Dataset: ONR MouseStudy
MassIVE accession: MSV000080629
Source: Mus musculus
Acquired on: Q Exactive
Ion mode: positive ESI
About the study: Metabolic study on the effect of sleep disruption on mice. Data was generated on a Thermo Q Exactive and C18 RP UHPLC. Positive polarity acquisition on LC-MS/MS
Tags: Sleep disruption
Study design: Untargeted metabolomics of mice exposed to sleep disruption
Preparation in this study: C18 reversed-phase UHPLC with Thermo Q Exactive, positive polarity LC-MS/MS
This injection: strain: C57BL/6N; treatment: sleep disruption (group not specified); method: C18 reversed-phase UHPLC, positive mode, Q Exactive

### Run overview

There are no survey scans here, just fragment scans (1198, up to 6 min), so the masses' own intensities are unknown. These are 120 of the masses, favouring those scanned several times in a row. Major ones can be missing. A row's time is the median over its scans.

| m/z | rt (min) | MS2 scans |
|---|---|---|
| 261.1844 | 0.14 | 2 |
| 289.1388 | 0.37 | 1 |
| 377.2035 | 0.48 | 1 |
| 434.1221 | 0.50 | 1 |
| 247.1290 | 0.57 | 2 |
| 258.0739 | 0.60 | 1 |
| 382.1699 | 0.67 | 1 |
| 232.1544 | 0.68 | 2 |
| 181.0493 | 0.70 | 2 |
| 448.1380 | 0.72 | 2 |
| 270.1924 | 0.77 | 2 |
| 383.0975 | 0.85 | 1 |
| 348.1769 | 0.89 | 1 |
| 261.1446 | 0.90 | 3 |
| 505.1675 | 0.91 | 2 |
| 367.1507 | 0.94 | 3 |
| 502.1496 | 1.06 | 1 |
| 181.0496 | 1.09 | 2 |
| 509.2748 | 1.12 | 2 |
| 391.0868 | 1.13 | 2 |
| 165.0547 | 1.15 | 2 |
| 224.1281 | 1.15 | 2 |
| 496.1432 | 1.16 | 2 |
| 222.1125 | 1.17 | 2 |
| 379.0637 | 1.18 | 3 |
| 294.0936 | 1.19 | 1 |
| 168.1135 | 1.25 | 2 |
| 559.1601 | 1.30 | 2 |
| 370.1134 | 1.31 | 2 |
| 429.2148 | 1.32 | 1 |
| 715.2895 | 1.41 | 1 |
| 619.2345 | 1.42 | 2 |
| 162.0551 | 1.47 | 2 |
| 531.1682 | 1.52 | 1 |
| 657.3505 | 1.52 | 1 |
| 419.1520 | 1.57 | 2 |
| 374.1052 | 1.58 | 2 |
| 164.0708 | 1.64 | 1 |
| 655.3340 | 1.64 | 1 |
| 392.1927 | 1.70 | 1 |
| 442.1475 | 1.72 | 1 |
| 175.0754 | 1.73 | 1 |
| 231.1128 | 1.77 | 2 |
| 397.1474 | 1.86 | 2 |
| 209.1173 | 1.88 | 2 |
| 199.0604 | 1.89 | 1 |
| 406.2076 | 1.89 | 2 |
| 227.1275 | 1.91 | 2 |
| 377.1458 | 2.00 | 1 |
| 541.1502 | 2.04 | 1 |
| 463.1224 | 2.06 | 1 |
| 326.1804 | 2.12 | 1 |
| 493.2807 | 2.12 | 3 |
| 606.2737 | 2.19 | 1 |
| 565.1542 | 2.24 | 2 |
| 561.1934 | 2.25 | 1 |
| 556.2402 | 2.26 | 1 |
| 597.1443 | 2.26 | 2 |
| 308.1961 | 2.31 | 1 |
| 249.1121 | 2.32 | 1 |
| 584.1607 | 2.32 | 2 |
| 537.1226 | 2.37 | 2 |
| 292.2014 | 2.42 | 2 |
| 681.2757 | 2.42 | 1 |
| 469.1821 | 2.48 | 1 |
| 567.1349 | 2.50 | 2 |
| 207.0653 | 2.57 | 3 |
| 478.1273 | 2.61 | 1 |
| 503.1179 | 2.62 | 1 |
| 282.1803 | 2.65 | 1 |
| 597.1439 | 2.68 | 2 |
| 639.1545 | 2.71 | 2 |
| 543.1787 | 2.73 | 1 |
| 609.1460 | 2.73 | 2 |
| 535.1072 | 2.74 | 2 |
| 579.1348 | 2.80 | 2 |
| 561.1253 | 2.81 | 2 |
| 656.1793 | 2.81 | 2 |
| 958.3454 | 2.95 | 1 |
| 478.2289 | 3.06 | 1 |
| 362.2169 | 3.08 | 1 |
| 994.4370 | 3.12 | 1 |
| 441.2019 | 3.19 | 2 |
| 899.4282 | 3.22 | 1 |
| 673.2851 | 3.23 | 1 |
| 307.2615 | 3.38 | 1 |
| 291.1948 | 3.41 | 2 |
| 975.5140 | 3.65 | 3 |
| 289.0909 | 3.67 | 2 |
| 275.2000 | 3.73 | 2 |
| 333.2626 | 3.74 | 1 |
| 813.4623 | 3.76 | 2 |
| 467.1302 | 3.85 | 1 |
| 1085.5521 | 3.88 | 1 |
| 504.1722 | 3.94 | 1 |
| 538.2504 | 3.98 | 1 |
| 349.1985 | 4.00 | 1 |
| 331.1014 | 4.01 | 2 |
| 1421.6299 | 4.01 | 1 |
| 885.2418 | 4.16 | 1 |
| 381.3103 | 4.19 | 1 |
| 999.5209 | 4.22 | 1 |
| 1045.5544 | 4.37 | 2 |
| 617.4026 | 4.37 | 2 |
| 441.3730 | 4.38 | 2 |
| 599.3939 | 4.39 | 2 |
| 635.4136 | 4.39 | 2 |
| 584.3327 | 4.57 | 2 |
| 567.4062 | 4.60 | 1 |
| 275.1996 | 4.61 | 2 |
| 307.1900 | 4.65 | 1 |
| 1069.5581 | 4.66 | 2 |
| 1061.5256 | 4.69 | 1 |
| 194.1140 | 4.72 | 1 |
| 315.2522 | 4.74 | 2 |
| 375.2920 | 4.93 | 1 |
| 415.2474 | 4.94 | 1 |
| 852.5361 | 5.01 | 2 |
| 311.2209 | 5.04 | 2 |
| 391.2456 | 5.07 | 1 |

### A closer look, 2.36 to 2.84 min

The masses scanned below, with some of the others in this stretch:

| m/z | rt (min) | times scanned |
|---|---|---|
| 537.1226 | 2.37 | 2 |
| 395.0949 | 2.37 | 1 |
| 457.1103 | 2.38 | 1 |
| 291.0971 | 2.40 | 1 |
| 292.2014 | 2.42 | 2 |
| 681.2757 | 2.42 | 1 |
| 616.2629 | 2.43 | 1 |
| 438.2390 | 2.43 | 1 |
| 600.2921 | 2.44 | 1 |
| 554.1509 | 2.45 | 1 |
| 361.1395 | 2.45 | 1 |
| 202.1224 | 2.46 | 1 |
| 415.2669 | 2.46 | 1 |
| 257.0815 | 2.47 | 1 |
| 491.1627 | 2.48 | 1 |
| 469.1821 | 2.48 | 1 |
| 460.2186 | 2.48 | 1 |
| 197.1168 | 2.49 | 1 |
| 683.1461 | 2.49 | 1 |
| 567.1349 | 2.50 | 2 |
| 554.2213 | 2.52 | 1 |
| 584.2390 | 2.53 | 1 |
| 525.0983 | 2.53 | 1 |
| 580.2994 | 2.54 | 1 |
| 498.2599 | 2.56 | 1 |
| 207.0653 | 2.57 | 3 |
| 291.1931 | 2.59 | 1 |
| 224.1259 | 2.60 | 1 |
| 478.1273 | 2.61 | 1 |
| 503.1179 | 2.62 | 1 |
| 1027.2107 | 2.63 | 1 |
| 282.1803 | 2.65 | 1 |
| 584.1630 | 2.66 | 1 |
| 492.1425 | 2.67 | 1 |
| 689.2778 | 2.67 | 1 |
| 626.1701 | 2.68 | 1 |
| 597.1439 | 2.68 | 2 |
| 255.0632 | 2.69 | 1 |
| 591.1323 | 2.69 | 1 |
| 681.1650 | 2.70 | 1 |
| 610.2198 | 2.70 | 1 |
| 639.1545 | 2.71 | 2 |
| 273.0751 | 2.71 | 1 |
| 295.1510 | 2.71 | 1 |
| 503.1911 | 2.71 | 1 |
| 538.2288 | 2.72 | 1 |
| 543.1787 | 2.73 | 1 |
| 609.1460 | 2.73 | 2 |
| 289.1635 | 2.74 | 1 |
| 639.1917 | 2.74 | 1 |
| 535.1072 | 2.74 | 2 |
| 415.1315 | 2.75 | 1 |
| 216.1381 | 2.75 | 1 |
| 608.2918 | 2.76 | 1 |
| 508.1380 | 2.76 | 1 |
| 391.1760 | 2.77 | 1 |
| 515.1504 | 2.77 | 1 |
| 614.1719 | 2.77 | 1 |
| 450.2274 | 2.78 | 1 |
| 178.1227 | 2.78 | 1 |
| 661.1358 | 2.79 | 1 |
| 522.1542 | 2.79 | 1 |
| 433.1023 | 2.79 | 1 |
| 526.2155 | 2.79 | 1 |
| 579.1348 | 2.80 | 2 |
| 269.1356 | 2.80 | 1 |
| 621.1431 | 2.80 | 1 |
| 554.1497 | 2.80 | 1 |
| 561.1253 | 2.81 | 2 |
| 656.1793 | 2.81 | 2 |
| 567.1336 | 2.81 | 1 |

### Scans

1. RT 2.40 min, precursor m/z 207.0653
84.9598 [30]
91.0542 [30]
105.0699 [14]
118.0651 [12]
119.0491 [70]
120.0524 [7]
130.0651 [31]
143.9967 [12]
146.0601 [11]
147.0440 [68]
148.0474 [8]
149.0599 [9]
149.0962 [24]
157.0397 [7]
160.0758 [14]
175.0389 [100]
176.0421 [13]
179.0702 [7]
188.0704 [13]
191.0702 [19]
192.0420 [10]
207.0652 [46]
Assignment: [M+H-H2O]+ of C11H12O5, probably Sinapic acid, COc1cc(C=CC(=O)O)cc(OC)c1O. Class: Cinnamic acids and derivatives.
Peak assignments:
91.0542: C7H7+ benzyl/tropylium
105.0699: C8H9+
119.0491: C8H7O+
147.0440: C9H7O2+ coumaroyl acylium
149.0599: C9H9O2+
175.0389: C10H7O3+
179.0702: C10H11O3+
207.0652: C11H11O4+ (precursor)
Structure candidates for C11H12O5 [M+H-H2O]+, most likely first:
Sinapic acid, COc1cc(C=CC(=O)O)cc(OC)c1O: 0.79
other: 0.21

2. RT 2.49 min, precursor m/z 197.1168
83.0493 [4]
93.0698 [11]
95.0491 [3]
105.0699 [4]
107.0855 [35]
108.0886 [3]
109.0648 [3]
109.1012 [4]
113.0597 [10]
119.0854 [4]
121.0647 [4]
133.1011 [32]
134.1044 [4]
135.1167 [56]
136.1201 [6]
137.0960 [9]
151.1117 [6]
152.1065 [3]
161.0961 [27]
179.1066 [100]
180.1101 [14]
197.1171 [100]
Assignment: [M+H]+ of Loliolide (C11H16O3); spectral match. CC1(C)CC(O)CC2(C)OC(=O)C=C12.
Peak assignments:
83.0493: C5H7O+
93.0698: C7H9+
95.0491: C6H7O+
105.0699: C8H9+
107.0855: C8H11+
109.0648: C7H9O+
109.1012: C8H13+
113.0597: C6H9O2+
119.0854: C9H11+
121.0647: C8H9O+
133.1011: C10H13+
135.1167: C10H15+
137.0960: C9H13O+
151.1117: C10H15O+
161.0961: C11H13O+
179.1066: C11H15O2+
197.1171: C11H17O3+ (precursor)

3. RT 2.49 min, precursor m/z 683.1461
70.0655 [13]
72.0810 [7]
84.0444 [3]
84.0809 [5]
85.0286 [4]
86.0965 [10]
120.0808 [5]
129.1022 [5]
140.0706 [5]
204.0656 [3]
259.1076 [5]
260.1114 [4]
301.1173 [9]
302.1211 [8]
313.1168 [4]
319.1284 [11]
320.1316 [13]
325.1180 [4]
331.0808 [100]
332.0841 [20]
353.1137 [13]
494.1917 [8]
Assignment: By mass alone: 86.0965 C5H12N+, 72.0810 C4H10N+, 70.0655 C4H8N+.

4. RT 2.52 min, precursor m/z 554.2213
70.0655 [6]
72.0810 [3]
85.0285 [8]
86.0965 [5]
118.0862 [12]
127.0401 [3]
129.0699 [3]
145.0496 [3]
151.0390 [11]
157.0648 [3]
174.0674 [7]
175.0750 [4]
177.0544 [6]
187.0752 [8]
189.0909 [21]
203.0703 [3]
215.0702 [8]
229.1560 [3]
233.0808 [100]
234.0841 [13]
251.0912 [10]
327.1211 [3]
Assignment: Ion formula C26H36NO12+; adduct and structure open.
Peak assignments:
85.0285: C4H5O2+
151.0390: C8H7O3+
175.0750: C11H11O2+
177.0544: C10H9O3+
187.0752: C12H11O2+
189.0909: C12H13O2+
215.0702: C13H11O3+
233.0808: C13H13O4+
251.0912: C13H15O5+

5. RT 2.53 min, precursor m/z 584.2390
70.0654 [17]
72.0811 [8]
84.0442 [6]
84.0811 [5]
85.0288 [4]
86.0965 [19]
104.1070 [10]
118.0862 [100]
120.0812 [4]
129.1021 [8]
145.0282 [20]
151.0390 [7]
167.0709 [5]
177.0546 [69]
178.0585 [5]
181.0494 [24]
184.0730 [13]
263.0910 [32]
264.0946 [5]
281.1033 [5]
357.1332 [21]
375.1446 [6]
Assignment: By mass alone: 118.0862 C5H12NO2+, 104.1070 C5H14NO+, 86.0965 C5H12N+, 84.0442 C4H6NO+, 72.0811 C4H10N+, 70.0654 C4H8N+. Often a marker: 70.0654 (proline immonium); isomers are possible.

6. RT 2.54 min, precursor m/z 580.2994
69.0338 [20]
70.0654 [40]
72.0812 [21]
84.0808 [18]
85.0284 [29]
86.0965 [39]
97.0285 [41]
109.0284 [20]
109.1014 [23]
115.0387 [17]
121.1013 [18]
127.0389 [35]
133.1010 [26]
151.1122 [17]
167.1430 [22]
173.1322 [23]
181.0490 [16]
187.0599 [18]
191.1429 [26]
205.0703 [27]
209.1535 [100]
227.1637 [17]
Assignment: Ion formula C26H46NO13+; adduct and structure open.
Peak assignments:
69.0338: C4H5O+
85.0284: C4H5O2+
97.0285: C5H5O2+
109.0284: C6H5O2+
109.1014: C8H13+
115.0387: C5H7O3+
121.1013: C9H13+
133.1010: C10H13+
151.1122: C10H15O+
167.1430: C11H19O+
173.1322: C13H17+
181.0490: C9H9O4+
187.0599: C8H11O5+
191.1429: C13H19O+
205.0703: C8H13O6+
209.1535: C13H21O2+
227.1637: C13H23O3+

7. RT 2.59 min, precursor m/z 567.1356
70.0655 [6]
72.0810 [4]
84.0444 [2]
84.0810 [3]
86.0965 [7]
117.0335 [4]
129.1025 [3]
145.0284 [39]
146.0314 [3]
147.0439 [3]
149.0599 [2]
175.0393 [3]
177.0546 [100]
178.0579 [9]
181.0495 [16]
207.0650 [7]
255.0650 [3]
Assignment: Tentative composition C25H27O15+.
Peak assignments:
117.0335: C8H5O+
145.0284: C9H5O2+
177.0546: C10H9O3+
181.0495: C9H9O4+
207.0650: C11H11O4+
Structure candidates for C25H26O15 [M+H]+, most likely first:
COc1cc(C=CC(=O)OC(C(=O)O)C(O)C(O)C(OC(=O)c2cc(OC)c(O)c(OC)c2)C(=O)O)ccc1O (in silico): 0.13
other: 0.87

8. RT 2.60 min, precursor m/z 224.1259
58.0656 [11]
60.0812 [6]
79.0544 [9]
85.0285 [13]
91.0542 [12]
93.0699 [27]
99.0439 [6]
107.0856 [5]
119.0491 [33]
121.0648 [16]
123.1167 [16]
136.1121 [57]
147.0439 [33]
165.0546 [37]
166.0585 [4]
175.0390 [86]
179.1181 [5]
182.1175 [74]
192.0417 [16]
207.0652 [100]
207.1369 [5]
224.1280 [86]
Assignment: By mass alone: 123.1167 C9H15+, 85.0285 C4H5O2+, 60.0812 C3H10N+, 58.0656 C3H8N+.

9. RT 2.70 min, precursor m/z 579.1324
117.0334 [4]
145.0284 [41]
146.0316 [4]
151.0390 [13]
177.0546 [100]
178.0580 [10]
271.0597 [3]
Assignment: Tentative composition C26H27O15+.
Peak assignments:
117.0334: C8H5O+
145.0284: C9H5O2+
151.0390: C8H7O3+
177.0546: C10H9O3+

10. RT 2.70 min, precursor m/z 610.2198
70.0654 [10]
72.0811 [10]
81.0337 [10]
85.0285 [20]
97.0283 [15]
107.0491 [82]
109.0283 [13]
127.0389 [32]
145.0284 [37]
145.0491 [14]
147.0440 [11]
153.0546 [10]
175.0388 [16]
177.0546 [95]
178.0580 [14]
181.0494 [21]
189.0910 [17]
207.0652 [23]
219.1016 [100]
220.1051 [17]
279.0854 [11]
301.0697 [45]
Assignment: By mass alone: 153.0546 C8H9O3+, 107.0491 C7H7O+, 85.0285 C4H5O2+, 81.0337 C5H5O+, 72.0811 C4H10N+, 70.0654 C4H8N+.

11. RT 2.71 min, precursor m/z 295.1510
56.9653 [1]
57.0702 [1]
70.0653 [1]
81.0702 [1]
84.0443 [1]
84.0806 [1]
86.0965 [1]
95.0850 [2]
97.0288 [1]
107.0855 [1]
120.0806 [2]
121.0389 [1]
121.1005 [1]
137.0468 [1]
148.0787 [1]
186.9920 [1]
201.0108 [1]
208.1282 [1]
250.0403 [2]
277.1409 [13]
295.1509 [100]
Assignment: Neutral losses: H2O to 277.1409. By mass alone: 121.1005 C9H13+, 120.0806 C8H10N+, 107.0855 C8H11+, 97.0288 C5H5O2+, 95.0850 C7H11+, 86.0965 C5H12N+, 84.0806 C5H10N+, 84.0443 C4H6NO+, 81.0702 C6H9+, 70.0653 C4H8N+, 57.0702 C4H9+. Often a marker: 120.0806 (phenylalanine immonium); isomers are possible.

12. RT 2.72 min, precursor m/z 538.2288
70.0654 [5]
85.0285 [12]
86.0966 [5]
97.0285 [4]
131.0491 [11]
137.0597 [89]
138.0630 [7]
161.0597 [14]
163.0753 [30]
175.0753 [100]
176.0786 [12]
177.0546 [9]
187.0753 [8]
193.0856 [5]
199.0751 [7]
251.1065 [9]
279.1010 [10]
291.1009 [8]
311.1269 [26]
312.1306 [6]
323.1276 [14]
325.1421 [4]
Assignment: [M+NH4]+ of C26H32O11; a weak lead is COc1cc(C2Oc3c(OC)cc(C=CCO)cc3C2COC2OC(CO)C(O)C(O)C2O)ccc1O or something close to it.
Peak assignments:
85.0285: C4H5O2+
97.0285: C5H5O2+
131.0491: C9H7O+
137.0597: C8H9O2+
161.0597: C10H9O2+
163.0753: C10H11O2+
175.0753: C11H11O2+
177.0546: C10H9O3+
187.0753: C12H11O2+
193.0856: C11H13O3+
199.0751: C13H11O2+
251.1065: C17H15O2+
279.1010: C18H15O3+
291.1009: C19H15O3+
311.1269: C19H19O4+
325.1421: C20H21O4+

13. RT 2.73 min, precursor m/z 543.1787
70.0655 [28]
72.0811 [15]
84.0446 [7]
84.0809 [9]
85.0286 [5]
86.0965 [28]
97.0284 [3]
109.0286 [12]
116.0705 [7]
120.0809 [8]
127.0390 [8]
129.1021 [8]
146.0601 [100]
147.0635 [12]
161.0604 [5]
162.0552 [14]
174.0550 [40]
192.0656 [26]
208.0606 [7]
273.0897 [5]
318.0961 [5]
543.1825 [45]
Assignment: By mass alone: 120.0809 C8H10N+, 116.0705 C5H10NO2+, 109.0286 C6H5O2+, 86.0965 C5H12N+, 84.0809 C5H10N+, 84.0446 C4H6NO+, 72.0811 C4H10N+, 70.0655 C4H8N+. Often a marker: 70.0655 (proline immonium); isomers are possible.

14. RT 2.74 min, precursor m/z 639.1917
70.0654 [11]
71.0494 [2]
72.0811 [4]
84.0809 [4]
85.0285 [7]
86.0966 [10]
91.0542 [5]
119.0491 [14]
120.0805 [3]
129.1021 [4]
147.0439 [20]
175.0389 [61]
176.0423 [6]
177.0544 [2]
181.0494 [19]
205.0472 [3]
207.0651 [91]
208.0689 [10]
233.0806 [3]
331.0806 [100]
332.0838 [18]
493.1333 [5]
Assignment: By mass alone: 86.0966 C5H12N+, 85.0285 C4H5O2+, 70.0654 C4H8N+.

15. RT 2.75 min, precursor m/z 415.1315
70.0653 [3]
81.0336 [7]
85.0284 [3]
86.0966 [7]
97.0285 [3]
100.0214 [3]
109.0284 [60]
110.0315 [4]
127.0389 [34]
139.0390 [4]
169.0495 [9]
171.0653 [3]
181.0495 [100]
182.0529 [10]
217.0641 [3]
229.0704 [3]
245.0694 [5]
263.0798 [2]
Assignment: By mass alone: 109.0284 C6H5O2+, 86.0966 C5H12N+, 81.0336 C5H5O+.

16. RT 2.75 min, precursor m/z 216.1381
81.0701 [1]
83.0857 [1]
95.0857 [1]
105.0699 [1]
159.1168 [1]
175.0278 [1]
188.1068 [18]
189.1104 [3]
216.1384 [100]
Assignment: Likely formula C14H17NO ([M+H]+, ion C14H18NO+). This scan alone may not settle the call.
Peak assignments:
81.0701: C6H9+
83.0857: C6H11+
95.0857: C7H11+
105.0699: C8H9+
188.1068: C12H14NO+
216.1384: C14H18NO+ (precursor)

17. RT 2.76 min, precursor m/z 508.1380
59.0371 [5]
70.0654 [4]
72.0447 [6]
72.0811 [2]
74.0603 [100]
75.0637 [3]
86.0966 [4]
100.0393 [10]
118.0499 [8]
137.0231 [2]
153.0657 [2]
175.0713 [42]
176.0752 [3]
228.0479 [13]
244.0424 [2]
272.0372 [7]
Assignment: By mass alone: 118.0499 C4H8NO3+, 100.0393 C4H6NO2+, 74.0603 C3H8NO+, 72.0447 C3H6NO+. Formula candidates: C22H26N3O9S+ 0.10.

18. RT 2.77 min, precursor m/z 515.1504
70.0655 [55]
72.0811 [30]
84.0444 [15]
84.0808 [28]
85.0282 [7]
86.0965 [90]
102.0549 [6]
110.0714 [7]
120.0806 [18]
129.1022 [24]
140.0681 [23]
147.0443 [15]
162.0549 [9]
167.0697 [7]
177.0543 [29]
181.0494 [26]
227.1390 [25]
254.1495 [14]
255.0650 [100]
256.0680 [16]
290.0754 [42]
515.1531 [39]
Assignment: By mass alone: 129.1022 C6H13N2O+, 120.0806 C8H10N+, 102.0549 C4H8NO2+, 86.0965 C5H12N+, 85.0282 C4H5O2+, 84.0808 C5H10N+, 84.0444 C4H6NO+, 72.0811 C4H10N+, 70.0655 C4H8N+. Often a marker: 120.0806 (phenylalanine immonium), 86.0965 (leucine or isoleucine immonium), 84.0808 (lysine or pipecolate immonium); isomers are possible.

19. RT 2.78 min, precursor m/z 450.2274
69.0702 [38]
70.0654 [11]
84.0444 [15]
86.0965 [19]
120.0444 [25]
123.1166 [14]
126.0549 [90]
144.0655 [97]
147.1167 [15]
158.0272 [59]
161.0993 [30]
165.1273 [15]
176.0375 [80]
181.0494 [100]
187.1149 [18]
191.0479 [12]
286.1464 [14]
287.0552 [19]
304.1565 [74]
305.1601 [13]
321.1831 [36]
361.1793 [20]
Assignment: Likely formula C19H35N3O7S ([M+H]+, ion C19H36N3O7S+).
Peak assignments:
69.0702: C5H9+
70.0654: C4H8N+
84.0444: C4H6NO+
86.0965: C5H12N+
120.0444: C7H6NO+
123.1166: C9H15+
126.0549: C6H8NO2+
144.0655: C6H10NO3+
147.1167: C11H15+
158.0272: C6H8NO2S+
161.0993: C8H17OS+
165.1273: C11H17O+
176.0375: C6H10NO3S+
181.0494: C9H9O4+
187.1149: C10H19OS+
191.0479: C6H11N2O3S+
286.1464: C14H24NO3S+
304.1565: C14H26NO4S+
321.1831: C14H29N2O4S+
361.1793: C16H29N2O5S+

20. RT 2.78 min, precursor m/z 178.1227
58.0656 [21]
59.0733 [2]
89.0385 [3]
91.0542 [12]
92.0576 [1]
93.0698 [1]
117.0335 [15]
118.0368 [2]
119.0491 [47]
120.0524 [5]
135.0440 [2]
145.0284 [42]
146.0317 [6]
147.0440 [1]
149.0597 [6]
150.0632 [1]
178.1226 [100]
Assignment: Likely formula C11H16NO ([M]+, ion C11H16NO+).
Peak assignments:
58.0656: C3H8N+
89.0385: C7H5+
91.0542: C7H7+
119.0491: C8H7O+
178.1226: C11H16NO+ (precursor)
Structure candidates for C11H16NO [M]+, most likely first:
(3-formylphenyl)methyl-trimethylazanium, C[N+](C)(C)Cc1cccc(C=O)c1: 0.28
trimethyl(phenacyl)azanium, C[N+](C)(C)CC(=O)c1ccccc1: 0.17
(2-formylphenyl)methyl-trimethylazanium, C[N+](C)(C)Cc1ccccc1C=O: 0.10
(4-formylphenyl)methyl-trimethylazanium, C[N+](C)(C)Cc1ccc(C=O)cc1: 0.04
other: 0.41

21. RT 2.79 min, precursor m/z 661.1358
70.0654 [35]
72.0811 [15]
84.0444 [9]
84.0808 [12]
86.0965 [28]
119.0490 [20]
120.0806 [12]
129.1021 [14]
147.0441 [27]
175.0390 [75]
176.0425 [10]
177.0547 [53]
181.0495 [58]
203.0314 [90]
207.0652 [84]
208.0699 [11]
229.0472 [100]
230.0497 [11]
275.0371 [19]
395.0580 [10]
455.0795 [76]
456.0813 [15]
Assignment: By mass alone: 120.0806 C8H10N+, 86.0965 C5H12N+, 84.0808 C5H10N+, 84.0444 C4H6NO+, 72.0811 C4H10N+, 70.0654 C4H8N+. Often a marker: 86.0965 (leucine or isoleucine immonium), 70.0654 (proline immonium); isomers are possible.

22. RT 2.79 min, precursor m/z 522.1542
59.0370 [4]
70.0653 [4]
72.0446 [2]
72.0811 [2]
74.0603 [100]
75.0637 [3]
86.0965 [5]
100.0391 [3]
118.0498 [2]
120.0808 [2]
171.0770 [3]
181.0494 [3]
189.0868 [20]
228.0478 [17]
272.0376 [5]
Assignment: By mass alone: 86.0965 C5H12N+, 74.0603 C3H8NO+. Formula candidates: C23H28N3O9S+ 0.10.

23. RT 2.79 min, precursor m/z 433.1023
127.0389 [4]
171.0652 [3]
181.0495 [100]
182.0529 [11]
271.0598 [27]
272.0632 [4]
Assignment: Formula candidates: C23H17N2O7+ 0.37; C15H21N4O9S+ 0.17.

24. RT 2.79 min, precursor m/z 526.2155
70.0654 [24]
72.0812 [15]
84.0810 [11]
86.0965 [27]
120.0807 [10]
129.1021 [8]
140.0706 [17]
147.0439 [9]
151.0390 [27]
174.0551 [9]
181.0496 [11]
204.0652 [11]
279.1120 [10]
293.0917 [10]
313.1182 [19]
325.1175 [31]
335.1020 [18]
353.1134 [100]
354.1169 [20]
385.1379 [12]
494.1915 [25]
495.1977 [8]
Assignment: Tentative composition C27H32N3O8+.
Peak assignments:
70.0654: C4H8N+
72.0812: C4H10N+
84.0810: C5H10N+
86.0965: C5H12N+
120.0807: C8H10N+
129.1021: C6H13N2O+
140.0706: C7H10NO2+
147.0439: C9H7O2+
151.0390: C8H7O3+
174.0551: C10H8NO2+
181.0496: C9H9O4+
204.0652: C11H10NO3+
279.1120: C17H15N2O2+
293.0917: C17H13N2O3+
313.1182: C17H17N2O4+
325.1175: C18H17N2O4+
335.1020: C19H15N2O4+
353.1134: C19H17N2O5+
385.1379: C20H21N2O6+
494.1915: C26H28N3O7+

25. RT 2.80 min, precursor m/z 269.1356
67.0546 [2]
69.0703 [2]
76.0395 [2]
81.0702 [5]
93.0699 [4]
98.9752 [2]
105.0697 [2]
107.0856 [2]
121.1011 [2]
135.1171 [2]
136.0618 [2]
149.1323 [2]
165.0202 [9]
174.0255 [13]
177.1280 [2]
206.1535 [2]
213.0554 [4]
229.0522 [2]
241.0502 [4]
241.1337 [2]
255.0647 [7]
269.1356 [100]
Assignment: Ion formula C12H22NaO5+; adduct and structure open. This ion alone may not settle the call.

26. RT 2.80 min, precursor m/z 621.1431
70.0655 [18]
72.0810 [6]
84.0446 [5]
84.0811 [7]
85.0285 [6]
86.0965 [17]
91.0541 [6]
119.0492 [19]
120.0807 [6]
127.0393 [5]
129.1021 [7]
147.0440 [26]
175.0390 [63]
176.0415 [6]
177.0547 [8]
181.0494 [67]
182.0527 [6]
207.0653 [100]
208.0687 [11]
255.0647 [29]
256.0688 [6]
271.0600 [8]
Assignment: By mass alone: 120.0807 C8H10N+, 91.0541 C7H7+, 86.0965 C5H12N+, 85.0285 C4H5O2+, 84.0811 C5H10N+, 72.0810 C4H10N+, 70.0655 C4H8N+. Often a marker: 86.0965 (leucine or isoleucine immonium), 70.0655 (proline immonium); isomers are possible. Formula candidates: C23H29N2O18+ 0.14.

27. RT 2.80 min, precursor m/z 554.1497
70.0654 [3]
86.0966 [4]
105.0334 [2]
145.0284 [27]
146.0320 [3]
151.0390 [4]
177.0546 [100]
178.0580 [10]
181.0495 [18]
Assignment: Likely formula C24H24O14 ([M+NH4]+, ion C24H28NO14+).
Peak assignments:
145.0284: C9H5O2+
151.0390: C8H7O3+
177.0546: C10H9O3+
181.0495: C9H9O4+
Structure candidates for C24H24O14 [M+NH4]+, most likely first:
COc1cc(C=CC(=O)OC(C(O)C(=O)O)C(O)C(OC(=O)c2ccc(O)c(OC)c2)C(=O)O)ccc1O (in silico): 0.07
COc1cc(C=CC(=O)OC(C(=O)O)C(O)C(O)C(OC(=O)c2ccc(O)c(OC)c2)C(=O)O)ccc1O (in silico): 0.06
other: 0.87

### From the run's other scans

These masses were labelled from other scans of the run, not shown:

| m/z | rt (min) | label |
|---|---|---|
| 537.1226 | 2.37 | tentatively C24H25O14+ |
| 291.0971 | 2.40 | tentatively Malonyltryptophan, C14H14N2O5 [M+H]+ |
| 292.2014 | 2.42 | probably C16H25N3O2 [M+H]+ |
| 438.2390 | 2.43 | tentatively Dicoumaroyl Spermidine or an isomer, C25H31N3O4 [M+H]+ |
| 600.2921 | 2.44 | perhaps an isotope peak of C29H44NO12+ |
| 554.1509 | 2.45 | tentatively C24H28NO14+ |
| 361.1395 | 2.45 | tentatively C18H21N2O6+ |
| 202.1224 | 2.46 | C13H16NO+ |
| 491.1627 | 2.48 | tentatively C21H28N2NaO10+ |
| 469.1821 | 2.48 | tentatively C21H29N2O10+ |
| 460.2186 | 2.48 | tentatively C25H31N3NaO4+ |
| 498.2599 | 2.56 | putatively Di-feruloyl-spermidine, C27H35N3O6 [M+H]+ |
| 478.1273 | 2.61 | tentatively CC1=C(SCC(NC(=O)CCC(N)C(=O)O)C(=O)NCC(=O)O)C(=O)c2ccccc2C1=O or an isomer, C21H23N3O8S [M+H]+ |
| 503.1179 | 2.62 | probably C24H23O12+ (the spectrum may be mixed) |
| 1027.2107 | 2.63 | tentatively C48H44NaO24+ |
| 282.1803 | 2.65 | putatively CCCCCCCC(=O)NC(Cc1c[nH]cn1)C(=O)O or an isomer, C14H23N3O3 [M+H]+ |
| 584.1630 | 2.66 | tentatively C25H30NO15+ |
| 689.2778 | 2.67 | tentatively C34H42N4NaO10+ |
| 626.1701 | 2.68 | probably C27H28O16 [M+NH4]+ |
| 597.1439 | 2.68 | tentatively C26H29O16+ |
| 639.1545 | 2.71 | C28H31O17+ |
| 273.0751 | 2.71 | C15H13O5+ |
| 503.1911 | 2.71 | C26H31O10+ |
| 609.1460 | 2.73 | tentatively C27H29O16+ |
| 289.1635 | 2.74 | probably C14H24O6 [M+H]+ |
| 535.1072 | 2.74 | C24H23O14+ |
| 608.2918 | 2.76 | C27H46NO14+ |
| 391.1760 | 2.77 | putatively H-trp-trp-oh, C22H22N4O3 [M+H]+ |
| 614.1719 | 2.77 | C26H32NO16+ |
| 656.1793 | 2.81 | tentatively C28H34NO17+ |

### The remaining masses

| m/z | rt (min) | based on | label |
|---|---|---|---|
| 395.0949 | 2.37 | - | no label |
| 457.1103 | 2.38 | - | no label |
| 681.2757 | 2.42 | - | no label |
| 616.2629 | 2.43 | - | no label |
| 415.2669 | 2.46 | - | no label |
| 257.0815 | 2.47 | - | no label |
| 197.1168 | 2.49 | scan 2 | putatively Loliolide, C11H16O3 [M+H]+ |
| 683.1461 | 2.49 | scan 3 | no label |
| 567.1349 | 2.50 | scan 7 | tentatively C25H27O15+ |
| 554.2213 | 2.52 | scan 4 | C26H36NO12+ |
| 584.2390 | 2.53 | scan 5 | no label |
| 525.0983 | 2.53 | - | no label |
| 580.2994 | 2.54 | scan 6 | C26H46NO13+ |
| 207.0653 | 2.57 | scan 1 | likely Sinapic acid, C11H12O5 [M+H-H2O]+ |
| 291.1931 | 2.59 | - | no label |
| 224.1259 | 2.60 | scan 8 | no label |
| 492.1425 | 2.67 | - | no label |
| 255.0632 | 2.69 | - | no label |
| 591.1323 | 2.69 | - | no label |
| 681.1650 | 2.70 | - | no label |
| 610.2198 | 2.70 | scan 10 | no label |
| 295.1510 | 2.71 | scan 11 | no label |
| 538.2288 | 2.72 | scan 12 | tentatively COc1cc(C2Oc3c(OC)cc(C=CCO)cc3C2COC2OC(CO)C(O)C(O)C2O)ccc1O or an isomer, C26H32O11 [M+NH4]+ |
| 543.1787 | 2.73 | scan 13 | no label |
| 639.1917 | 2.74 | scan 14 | no label |
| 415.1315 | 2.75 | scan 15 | no label |
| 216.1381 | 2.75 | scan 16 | probably C14H17NO [M+H]+ |
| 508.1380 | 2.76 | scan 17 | no label |
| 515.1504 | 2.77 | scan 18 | no label |
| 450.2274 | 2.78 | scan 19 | probably C19H35N3O7S [M+H]+ |
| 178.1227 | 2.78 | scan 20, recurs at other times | probably C11H16NO [M]+ (perhaps background, or a peak's tail) |
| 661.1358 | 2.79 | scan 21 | no label |
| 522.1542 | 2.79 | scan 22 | no label |
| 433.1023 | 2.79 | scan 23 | no label |
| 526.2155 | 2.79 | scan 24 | tentatively C27H32N3O8+ |
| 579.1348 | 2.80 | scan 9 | tentatively C26H27O15+ |
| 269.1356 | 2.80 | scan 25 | probably C12H22NaO5+ |
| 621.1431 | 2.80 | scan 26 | no label |
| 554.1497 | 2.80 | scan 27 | probably C24H24O14 [M+NH4]+ |
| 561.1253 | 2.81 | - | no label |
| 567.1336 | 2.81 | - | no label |